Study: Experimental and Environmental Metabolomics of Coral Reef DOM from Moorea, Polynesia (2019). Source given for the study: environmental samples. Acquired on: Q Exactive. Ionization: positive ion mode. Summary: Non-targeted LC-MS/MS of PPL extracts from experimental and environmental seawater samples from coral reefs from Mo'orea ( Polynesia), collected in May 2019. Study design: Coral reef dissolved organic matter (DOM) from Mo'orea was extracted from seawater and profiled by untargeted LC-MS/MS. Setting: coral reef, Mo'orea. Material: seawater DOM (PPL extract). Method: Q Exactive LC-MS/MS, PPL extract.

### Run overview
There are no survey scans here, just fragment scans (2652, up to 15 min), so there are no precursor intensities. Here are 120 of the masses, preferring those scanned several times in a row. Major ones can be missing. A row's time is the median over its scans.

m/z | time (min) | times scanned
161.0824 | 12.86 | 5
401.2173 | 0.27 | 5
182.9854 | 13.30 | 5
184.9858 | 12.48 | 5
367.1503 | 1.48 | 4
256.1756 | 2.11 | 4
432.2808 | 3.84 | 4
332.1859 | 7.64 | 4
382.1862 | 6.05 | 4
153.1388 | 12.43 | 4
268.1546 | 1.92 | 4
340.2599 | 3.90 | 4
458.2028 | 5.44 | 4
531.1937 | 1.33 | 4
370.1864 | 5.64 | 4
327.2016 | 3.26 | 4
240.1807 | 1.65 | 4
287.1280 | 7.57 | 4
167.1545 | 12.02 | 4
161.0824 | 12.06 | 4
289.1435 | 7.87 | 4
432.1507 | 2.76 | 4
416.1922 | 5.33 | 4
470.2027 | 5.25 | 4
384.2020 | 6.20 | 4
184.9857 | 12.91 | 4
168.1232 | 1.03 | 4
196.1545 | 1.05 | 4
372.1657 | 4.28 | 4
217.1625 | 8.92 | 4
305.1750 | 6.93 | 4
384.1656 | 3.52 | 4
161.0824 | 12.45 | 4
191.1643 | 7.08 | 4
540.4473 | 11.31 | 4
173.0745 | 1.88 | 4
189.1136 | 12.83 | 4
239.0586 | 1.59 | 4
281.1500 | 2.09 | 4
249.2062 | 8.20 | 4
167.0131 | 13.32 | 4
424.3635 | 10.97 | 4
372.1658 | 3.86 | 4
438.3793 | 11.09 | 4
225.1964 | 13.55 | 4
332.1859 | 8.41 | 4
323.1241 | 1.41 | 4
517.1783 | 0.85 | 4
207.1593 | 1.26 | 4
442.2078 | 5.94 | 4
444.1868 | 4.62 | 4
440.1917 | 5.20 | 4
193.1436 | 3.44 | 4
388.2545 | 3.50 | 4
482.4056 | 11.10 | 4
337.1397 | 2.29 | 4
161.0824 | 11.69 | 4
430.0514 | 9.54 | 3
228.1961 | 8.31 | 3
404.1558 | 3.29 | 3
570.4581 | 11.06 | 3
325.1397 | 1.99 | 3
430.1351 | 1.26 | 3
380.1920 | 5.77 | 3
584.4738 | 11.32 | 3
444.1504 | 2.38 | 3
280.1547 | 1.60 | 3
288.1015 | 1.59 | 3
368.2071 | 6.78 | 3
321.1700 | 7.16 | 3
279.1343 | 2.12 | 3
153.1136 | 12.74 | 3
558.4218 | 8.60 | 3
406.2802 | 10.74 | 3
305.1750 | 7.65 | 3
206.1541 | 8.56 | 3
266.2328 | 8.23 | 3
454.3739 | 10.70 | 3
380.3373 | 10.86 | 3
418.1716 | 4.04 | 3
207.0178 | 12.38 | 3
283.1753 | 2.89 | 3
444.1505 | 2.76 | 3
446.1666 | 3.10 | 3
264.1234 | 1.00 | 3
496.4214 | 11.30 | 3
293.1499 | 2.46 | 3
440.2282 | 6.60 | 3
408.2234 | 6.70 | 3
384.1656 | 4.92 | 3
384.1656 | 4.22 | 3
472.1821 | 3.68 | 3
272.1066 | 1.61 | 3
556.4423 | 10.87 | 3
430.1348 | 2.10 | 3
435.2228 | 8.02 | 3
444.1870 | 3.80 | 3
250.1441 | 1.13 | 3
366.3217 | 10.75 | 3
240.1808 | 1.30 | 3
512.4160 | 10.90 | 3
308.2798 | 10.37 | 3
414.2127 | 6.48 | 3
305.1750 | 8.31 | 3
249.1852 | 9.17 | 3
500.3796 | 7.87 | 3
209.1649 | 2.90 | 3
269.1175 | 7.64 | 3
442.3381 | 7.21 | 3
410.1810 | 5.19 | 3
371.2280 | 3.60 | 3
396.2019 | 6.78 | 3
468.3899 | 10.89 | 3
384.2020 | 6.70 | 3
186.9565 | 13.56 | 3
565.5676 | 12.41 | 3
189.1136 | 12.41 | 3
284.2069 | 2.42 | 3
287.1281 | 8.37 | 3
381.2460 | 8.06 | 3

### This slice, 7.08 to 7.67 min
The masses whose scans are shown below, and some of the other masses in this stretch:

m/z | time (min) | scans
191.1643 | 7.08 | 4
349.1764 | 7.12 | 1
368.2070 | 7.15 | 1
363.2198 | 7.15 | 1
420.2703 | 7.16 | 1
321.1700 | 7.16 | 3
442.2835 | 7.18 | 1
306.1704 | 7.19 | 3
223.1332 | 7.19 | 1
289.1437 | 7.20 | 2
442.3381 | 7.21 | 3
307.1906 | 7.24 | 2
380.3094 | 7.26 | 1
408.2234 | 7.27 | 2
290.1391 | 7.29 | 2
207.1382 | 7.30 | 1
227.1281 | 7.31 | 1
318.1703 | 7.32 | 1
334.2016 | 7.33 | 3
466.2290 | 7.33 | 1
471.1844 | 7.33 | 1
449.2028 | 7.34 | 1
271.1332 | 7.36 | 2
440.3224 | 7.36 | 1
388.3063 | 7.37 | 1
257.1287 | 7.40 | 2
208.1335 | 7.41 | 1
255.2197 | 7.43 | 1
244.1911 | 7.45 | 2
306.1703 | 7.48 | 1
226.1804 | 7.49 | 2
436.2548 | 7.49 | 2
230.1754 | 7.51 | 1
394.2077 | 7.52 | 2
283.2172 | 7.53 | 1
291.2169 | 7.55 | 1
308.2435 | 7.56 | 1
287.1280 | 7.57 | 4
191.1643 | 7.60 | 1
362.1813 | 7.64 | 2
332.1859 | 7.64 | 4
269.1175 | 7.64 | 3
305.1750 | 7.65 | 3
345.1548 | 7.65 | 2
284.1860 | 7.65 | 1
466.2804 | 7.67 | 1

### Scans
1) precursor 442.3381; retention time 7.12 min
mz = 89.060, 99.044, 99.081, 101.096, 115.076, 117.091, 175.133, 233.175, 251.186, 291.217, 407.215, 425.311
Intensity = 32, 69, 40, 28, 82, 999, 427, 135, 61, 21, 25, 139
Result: Likely PPG (7), CC(O)COC(C)COC(C)COC(C)COC(C)COC(C)COC(C)CO (C21H44O8, [M+NH4]+). Confidence 0.75.
Structure candidates for C21H44O8 [M+NH4]+, most likely first:
PPG (7), CC(O)COC(C)COC(C)COC(C)COC(C)COC(C)COC(C)CO (0.75)
CC(O)COCC(C)OCC(C)OCC(C)OCC(C)OCC(C)OCC(C)O (0.04)
none of these (0.21)
Peak assignments:
99.044 C5H7O2+
99.081 C6H11O+
115.076 C6H11O2+
117.091 C6H13O2+
175.133 C9H19O3+
233.175 C12H25O4+
251.186 C12H27O5+
425.311 C21H45O8+

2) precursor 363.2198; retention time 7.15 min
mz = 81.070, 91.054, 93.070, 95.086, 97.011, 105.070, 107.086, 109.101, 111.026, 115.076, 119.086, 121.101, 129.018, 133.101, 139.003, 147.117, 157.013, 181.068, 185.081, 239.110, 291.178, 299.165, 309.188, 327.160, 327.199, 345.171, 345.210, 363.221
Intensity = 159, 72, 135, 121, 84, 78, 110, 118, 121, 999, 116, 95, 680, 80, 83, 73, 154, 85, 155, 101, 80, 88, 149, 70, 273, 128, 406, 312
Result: Candidate ion formulas, none certain: C18H35O5S+ 0.33. Losses from the precursor: H2O to 345.210, 2 H2O to 327.199, 3 H2O to 309.188. By mass alone: 157.013 C6H5O5+, 147.117 C11H15+, 133.101 C10H13+, 129.018 C5H5O4+, 121.101 C9H13+, 119.086 C9H11+, 115.076 C6H11O2+, 109.101 C8H13+, 107.086 C8H11+, 105.070 C8H9+, 95.086 C7H11+, 93.070 C7H9+, 91.054 C7H7+, 81.070 C6H9+.

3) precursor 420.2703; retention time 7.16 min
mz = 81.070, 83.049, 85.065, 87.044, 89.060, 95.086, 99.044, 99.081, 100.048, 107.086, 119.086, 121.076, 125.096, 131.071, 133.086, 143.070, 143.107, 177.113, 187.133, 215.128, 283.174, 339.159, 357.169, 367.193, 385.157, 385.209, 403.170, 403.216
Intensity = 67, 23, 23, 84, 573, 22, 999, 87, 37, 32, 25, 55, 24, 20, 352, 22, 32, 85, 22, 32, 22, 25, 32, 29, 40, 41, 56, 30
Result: By mass alone: 133.086 C6H13O3+, 99.081 C6H11O+, 99.044 C5H7O2+, 89.060 C4H9O2+, 87.044 C4H7O2+, 81.070 C6H9+. Commonly read as 133.086 (polyethylene glycol unit), 89.060 (polyethylene glycol unit), though other structures fit.

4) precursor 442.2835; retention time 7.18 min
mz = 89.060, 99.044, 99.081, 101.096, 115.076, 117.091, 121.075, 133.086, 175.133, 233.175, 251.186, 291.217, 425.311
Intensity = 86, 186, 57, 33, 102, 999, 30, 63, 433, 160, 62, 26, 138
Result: Candidate ion formulas, none certain: C20H44NO7S+ 0.12. By mass alone: 133.086 C6H13O3+, 117.091 C6H13O2+, 115.076 C6H11O2+, 99.081 C6H11O+, 99.044 C5H7O2+, 89.060 C4H9O2+.

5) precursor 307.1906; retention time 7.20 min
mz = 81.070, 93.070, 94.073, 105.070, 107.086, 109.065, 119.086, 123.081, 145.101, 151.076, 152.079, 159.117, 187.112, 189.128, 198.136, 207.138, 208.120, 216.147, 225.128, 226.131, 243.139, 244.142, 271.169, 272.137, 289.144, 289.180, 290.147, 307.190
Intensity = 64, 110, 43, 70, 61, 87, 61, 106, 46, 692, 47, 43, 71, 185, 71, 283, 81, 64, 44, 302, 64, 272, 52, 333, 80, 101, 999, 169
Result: The ion is C18H27O4+. A better scan would help confirm this. Much of the strong signal is not assigned to this ion.

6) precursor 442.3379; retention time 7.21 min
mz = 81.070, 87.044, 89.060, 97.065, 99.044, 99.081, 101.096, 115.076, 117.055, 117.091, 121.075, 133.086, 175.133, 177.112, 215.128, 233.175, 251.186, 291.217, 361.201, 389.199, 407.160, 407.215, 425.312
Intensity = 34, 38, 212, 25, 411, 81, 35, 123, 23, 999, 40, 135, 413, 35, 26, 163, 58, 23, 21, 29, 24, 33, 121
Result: Tentatively PPG (7), CC(O)COC(C)COC(C)COC(C)COC(C)COC(C)COC(C)CO or a related isomer (C21H44O8, [M+NH4]+). Confidence 0.56.
Peak assignments:
89.060 C4H9O2+
99.044 C5H7O2+
99.081 C6H11O+
115.076 C6H11O2+
117.091 C6H13O2+
133.086 C6H13O3+
175.133 C9H19O3+
233.175 C12H25O4+
251.186 C12H27O5+
425.312 C21H45O8+

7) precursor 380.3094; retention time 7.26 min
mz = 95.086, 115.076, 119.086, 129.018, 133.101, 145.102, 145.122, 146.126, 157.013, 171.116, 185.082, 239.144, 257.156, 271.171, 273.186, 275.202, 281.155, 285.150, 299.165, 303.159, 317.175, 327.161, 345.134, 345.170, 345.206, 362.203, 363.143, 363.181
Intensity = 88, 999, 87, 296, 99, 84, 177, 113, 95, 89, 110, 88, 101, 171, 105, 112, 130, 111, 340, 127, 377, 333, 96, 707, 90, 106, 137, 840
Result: By mass alone: 157.013 C6H5O5+, 145.122 C8H17O2+, 145.102 C11H13+, 133.101 C10H13+, 129.018 C5H5O4+, 119.086 C9H11+, 115.076 C6H11O2+, 95.086 C7H11+.

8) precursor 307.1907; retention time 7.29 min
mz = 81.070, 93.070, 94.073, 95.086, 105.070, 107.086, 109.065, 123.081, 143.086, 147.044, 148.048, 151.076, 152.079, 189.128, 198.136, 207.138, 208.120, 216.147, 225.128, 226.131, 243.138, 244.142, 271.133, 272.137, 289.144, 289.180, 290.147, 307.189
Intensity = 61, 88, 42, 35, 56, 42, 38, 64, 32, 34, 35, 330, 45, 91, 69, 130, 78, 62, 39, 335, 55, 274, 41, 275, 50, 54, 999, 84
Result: The ion is C18H27O4+. A better scan would help confirm this. Much of the strong signal is not assigned to this ion.

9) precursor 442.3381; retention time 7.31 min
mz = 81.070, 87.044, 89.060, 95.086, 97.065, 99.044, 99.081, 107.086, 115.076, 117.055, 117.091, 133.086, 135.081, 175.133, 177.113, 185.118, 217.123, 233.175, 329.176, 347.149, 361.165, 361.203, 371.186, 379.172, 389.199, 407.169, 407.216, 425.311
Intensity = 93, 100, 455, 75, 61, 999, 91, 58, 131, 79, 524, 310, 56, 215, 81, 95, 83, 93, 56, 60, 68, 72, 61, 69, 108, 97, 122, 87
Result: Tentatively PPG (7), CC(O)COC(C)COC(C)COC(C)COC(C)COC(C)COC(C)CO or a related isomer (C21H44O8, [M+NH4]+). Confidence 0.54.
Peak assignments:
81.070 C6H9+
87.044 C4H7O2+
89.060 C4H9O2+
95.086 C7H11+
97.065 C6H9O+
99.044 C5H7O2+
99.081 C6H11O+
107.086 C8H11+
115.076 C6H11O2+
117.055 C5H9O3+
117.091 C6H13O2+
133.086 C6H13O3+
135.081 C9H11O+
175.133 C9H19O3+
177.113 C8H17O4+
185.118 C10H17O3+
217.123 C14H17O2+
233.175 C12H25O4+
425.311 C21H45O8+

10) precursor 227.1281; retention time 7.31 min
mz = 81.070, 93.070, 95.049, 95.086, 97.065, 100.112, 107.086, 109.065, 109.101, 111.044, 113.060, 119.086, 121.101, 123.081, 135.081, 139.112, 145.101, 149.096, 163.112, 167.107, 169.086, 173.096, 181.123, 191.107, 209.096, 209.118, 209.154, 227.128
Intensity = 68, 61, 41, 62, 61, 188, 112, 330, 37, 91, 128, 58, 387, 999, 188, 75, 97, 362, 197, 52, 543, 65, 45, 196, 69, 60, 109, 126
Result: The ion is C12H19O4+. Confidence 0.99.
Peak assignments:
81.070 C6H9+
93.070 C7H9+
95.049 C6H7O+
95.086 C7H11+
97.065 C6H9O+
107.086 C8H11+
109.065 C7H9O+
111.044 C6H7O2+
113.060 C6H9O2+
119.086 C9H11+
121.101 C9H13+
123.081 C8H11O+
135.081 C9H11O+
139.112 C9H15O+
145.101 C11H13+
149.096 C10H13O+
163.112 C11H15O+
167.107 C10H15O2+
169.086 C9H13O3+
173.096 C12H13O+
181.123 C11H17O2+
191.107 C12H15O2+
209.118 C12H17O3+
227.128 C12H19O4+ (precursor)

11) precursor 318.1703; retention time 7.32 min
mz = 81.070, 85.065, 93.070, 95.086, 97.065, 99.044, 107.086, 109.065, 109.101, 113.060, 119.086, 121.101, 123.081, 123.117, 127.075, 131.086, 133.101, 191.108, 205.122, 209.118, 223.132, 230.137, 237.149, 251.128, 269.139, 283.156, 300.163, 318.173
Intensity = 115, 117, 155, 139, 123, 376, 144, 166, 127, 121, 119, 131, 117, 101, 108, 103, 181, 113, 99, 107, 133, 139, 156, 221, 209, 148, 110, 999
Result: By mass alone: 133.101 C10H13+, 131.086 C10H11+, 127.075 C7H11O2+, 123.117 C9H15+, 123.081 C8H11O+, 121.101 C9H13+, 119.086 C9H11+, 113.060 C6H9O2+, 109.101 C8H13+, 109.065 C7H9O+, 107.086 C8H11+, 99.044 C5H7O2+, 97.065 C6H9O+, 95.086 C7H11+, 93.070 C7H9+, 85.065 C5H9O+, 81.070 C6H9+.

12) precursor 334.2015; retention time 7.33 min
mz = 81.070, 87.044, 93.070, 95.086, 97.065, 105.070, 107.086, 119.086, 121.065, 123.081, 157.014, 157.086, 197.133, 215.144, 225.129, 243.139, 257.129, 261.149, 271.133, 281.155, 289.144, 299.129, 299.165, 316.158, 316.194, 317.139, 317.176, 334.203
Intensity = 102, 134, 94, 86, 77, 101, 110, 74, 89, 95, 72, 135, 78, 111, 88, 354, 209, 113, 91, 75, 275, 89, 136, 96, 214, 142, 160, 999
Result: The ion is C19H28NO4+. Confidence 0.98.
Peak assignments:
81.070 C6H9+
87.044 C4H7O2+
93.070 C7H9+
95.086 C7H11+
97.065 C6H9O+
105.070 C8H9+
107.086 C8H11+
119.086 C9H11+
121.065 C8H9O+
123.081 C8H11O+
157.086 C8H13O3+
197.133 C15H17+
215.144 C15H19O+
243.139 C16H19O2+
261.149 C16H21O3+
271.133 C17H19O3+
281.155 C19H21O2+
289.144 C17H21O4+
299.165 C19H23O3+
317.176 C19H25O4+
334.203 C19H28NO4+ (precursor)

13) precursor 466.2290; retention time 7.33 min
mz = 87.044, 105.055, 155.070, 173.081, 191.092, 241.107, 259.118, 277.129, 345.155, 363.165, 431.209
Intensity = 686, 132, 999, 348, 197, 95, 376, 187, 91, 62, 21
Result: Likely CC(O)CC(=O)OC(C)CC(=O)OC(C)CC(=O)OC(C)CC(=O)OC(C)CC(=O)O (C20H32O11, [M+NH4]+). Confidence 0.74.
Structure candidates for C20H32O11 [M+NH4]+, most likely first:
CC(O)CC(=O)OC(C)CC(=O)OC(C)CC(=O)OC(C)CC(=O)OC(C)CC(=O)O (0.74)
none of these (0.26)
Peak assignments:
87.044 C4H7O2+
105.055 C4H9O3+
155.070 C8H11O3+
173.081 C8H13O4+
191.092 C8H15O5+
241.107 C12H17O5+
259.118 C12H19O6+
277.129 C12H21O7+
345.155 C16H25O8+
363.165 C16H27O9+

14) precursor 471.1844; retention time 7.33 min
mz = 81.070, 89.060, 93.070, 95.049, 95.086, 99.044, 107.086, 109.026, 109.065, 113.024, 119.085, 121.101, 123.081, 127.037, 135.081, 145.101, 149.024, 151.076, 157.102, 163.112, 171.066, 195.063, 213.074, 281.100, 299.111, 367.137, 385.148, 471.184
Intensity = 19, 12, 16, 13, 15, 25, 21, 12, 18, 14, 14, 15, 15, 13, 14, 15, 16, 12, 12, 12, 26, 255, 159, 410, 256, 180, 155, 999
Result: Comes out with scan 13, and together they fit one molecule, C20H32O11, as [M+NH4]+ there and [M+Na]+ here. Likely CC(O)CC(=O)OC(C)CC(=O)OC(C)CC(=O)OC(C)CC(=O)OC(C)CC(=O)O (C20H32O11, [M+Na]+). Confidence 0.76. Likely class: Carboxylic acids and derivatives.
Structure candidates for C20H32O11 [M+Na]+, most likely first:
CC(O)CC(=O)OC(C)CC(=O)OC(C)CC(=O)OC(C)CC(=O)OC(C)CC(=O)O (0.76)
none of these (0.24)
Peak assignments:
81.070 C6H9+
99.044 C5H7O2+
107.086 C8H11+
109.065 C7H9O+
171.066 C8H11O4+
195.063 C8H12NaO4+
213.074 C8H14NaO5+
281.100 C12H18NaO6+
299.111 C12H20NaO7+
367.137 C16H24NaO8+
385.148 C16H26NaO9+
471.184 C20H32NaO11+ (precursor)

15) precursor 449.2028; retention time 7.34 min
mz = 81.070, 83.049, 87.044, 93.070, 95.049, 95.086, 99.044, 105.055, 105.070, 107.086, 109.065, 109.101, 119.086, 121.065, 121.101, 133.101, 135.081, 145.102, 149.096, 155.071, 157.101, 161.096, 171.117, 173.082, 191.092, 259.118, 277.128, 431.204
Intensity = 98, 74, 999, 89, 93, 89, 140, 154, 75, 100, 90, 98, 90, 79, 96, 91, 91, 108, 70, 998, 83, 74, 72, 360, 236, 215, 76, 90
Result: Comes out with scan 13, and together they fit one molecule, C20H32O11, as [M+NH4]+ there and [M+H]+ here. Tentatively CC(O)CC(=O)OC(C)CC(=O)OC(C)CC(=O)OC(C)CC(=O)OC(C)CC(=O)O or a related isomer (C20H32O11, [M+H]+). Confidence 0.51. Likely class: Carboxylic acids and derivatives.
Structure candidates for C20H32O11 [M+H]+, most likely first:
CC(O)CC(=O)OC(C)CC(=O)OC(C)CC(=O)OC(C)CC(=O)OC(C)CC(=O)O (0.31)
none of these (0.69)
Peak assignments:
81.070 C6H9+
83.049 C5H7O+
87.044 C4H7O2+
93.070 C7H9+
95.049 C6H7O+
95.086 C7H11+
99.044 C5H7O2+
105.055 C4H9O3+
105.070 C8H9+
107.086 C8H11+
109.065 C7H9O+
109.101 C8H13+
119.086 C9H11+
121.065 C8H9O+
121.101 C9H13+
133.101 C10H13+
135.081 C9H11O+
145.102 C11H13+
149.096 C10H13O+
155.071 C8H11O3+
157.101 C12H13+
161.096 C11H13O+
171.117 C13H15+
173.082 C8H13O4+
191.092 C8H15O5+
259.118 C12H19O6+
277.128 C12H21O7+

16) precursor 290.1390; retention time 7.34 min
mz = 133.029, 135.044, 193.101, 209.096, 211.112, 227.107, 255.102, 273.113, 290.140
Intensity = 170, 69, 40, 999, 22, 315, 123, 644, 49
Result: The ion is C16H20NO4+. Confidence 1.00.
Peak assignments:
133.029 C8H5O2+
135.044 C8H7O2+
193.101 C15H13+
209.096 C15H13O+
227.107 C15H15O2+
255.102 C16H15O3+
273.113 C16H17O4+
290.140 C16H20NO4+ (precursor)

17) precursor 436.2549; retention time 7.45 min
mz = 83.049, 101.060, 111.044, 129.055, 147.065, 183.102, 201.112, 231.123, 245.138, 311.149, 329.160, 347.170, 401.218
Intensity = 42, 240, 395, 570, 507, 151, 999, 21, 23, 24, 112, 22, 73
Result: [M+NH4]+ of C20H34O9; best candidate, uncertain: (AA-BD)2 linear, O=C(O)CCCCC(=O)OCCCCOC(=O)CCCCC(=O)OCCCCO. Confidence 0.63.
Structure candidates for C20H34O9 [M+NH4]+, most likely first:
(AA-BD)2 linear, O=C(O)CCCCC(=O)OCCCCOC(=O)CCCCC(=O)OCCCCO (0.63)
none of these (0.37)
Peak assignments:
83.049 C5H7O+
101.060 C5H9O2+
111.044 C6H7O2+
129.055 C6H9O3+
147.065 C6H11O4+
183.102 C10H15O3+
201.112 C10H17O4+
401.218 C20H33O8+

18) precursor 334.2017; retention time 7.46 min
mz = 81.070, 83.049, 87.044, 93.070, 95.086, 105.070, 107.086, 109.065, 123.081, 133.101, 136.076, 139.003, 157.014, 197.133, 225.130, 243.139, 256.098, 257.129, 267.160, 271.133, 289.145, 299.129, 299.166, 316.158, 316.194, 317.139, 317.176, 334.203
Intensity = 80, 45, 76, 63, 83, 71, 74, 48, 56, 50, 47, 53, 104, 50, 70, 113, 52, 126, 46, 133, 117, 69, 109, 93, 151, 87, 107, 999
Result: The ion is C19H28NO4+. Confidence 0.99.
Peak assignments:
81.070 C6H9+
83.049 C5H7O+
87.044 C4H7O2+
93.070 C7H9+
95.086 C7H11+
105.070 C8H9+
107.086 C8H11+
109.065 C7H9O+
123.081 C8H11O+
133.101 C10H13+
197.133 C15H17+
243.139 C16H19O2+
267.160 C15H23O4+
271.133 C17H19O3+
289.145 C17H21O4+
317.176 C19H25O4+
334.203 C19H28NO4+ (precursor)

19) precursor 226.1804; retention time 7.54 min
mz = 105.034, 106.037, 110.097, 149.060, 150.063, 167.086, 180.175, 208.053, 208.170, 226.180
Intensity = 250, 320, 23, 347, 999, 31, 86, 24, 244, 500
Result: The ion is C13H24NO2+. A better scan would help confirm this. Much of the strong signal is not assigned to this ion.

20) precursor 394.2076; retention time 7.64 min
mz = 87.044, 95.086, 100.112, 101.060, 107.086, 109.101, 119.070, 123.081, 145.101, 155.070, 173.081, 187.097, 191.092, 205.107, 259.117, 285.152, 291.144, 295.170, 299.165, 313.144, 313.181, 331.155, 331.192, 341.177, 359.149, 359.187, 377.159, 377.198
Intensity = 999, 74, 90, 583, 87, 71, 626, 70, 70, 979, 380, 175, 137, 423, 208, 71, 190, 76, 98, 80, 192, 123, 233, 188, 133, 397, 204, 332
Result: C17H32NO9+; most likely C17H28O9 as [M+NH4]+. No structure assigned. Confidence 0.98.
Peak assignments:
87.044 C4H7O2+
95.086 C7H11+
101.060 C5H9O2+
107.086 C8H11+
109.101 C8H13+
119.070 C5H11O3+
123.081 C8H11O+
145.101 C11H13+
155.070 C8H11O3+
173.081 C8H13O4+
187.097 C9H15O4+
191.092 C8H15O5+
205.107 C9H17O5+
259.117 C12H19O6+
291.144 C13H23O7+

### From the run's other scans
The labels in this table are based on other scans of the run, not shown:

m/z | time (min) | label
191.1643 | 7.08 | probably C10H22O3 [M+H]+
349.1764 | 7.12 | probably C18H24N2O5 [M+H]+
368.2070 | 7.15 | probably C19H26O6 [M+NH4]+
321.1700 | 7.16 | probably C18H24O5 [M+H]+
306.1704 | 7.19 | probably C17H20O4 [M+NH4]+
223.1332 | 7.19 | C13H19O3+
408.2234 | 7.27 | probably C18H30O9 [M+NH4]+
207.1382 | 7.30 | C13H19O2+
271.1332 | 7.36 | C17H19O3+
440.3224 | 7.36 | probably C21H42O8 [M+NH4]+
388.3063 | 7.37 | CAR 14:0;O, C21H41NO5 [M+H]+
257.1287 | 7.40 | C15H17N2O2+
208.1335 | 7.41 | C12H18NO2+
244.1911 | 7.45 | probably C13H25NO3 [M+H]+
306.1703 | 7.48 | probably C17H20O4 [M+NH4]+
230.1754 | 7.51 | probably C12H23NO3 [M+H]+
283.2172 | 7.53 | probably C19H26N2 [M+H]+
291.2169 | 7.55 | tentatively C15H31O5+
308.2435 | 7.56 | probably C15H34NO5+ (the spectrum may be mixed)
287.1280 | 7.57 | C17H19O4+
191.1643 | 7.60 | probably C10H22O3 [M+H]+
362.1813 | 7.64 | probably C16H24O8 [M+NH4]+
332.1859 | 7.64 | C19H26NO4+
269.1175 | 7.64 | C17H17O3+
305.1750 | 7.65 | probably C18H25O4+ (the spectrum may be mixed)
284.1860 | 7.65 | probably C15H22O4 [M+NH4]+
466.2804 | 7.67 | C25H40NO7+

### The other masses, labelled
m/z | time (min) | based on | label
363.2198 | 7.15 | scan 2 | unknown
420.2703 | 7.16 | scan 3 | unknown
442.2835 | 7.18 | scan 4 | unknown
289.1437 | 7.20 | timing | probably [M+H]+ of the molecule that gives 306.1704 (C17H20O4)
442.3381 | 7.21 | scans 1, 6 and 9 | likely PPG (7), C21H44O8 [M+NH4]+, usually a lab contaminant
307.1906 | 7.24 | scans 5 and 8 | probably C18H27O4+ (the spectrum may be mixed)
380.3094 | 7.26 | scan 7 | unknown
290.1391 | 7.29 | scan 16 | C16H20NO4+
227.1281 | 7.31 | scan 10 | C12H19O4+
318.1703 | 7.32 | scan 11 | unknown
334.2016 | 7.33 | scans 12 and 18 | C19H28NO4+
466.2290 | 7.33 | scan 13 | likely CC(O)CC(=O)OC(C)CC(=O)OC(C)CC(=O)OC(C)CC(=O)OC(C)CC(=O)O, C20H32O11 [M+NH4]+
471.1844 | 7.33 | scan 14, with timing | probably [M+Na]+ of the molecule that gives 466.2290 (C20H32O11)
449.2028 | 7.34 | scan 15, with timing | probably [M+H]+ of the molecule that gives 466.2290 (C20H32O11)
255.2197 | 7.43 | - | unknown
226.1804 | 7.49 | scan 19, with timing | probably [M+H-H2O]+ of the molecule that gives 244.1911 (C13H25NO3)
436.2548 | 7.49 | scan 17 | tentatively (AA-BD)2 linear, C20H34O9 [M+NH4]+, usually a lab contaminant
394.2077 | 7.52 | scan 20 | probably C17H28O9 [M+NH4]+
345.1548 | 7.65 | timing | probably [M+H]+ of the molecule that gives 362.1813 (C16H24O8)

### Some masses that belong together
- At 7.19 min, 2 masses probably come from one molecule, C17H20O4: 306.1704 [M+NH4]+ and 289.1437 [M+H]+.
- At 7.33 min, 3 masses probably come from one molecule, likely CC(O)CC(=O)OC(C)CC(=O)OC(C)CC(=O)OC(C)CC(=O)OC(C)CC(=O)O (C20H32O11): 466.2290 [M+NH4]+, 449.2028 [M+H]+ and 471.1844 [M+Na]+.
- At 7.45 min, 2 masses probably come from one molecule, C13H25NO3: 244.1911 [M+H]+ and 226.1804 [M+H-H2O]+.
- At 7.64 min, 2 masses probably come from one molecule, C16H24O8: 362.1813 [M+NH4]+ and 345.1548 [M+H]+.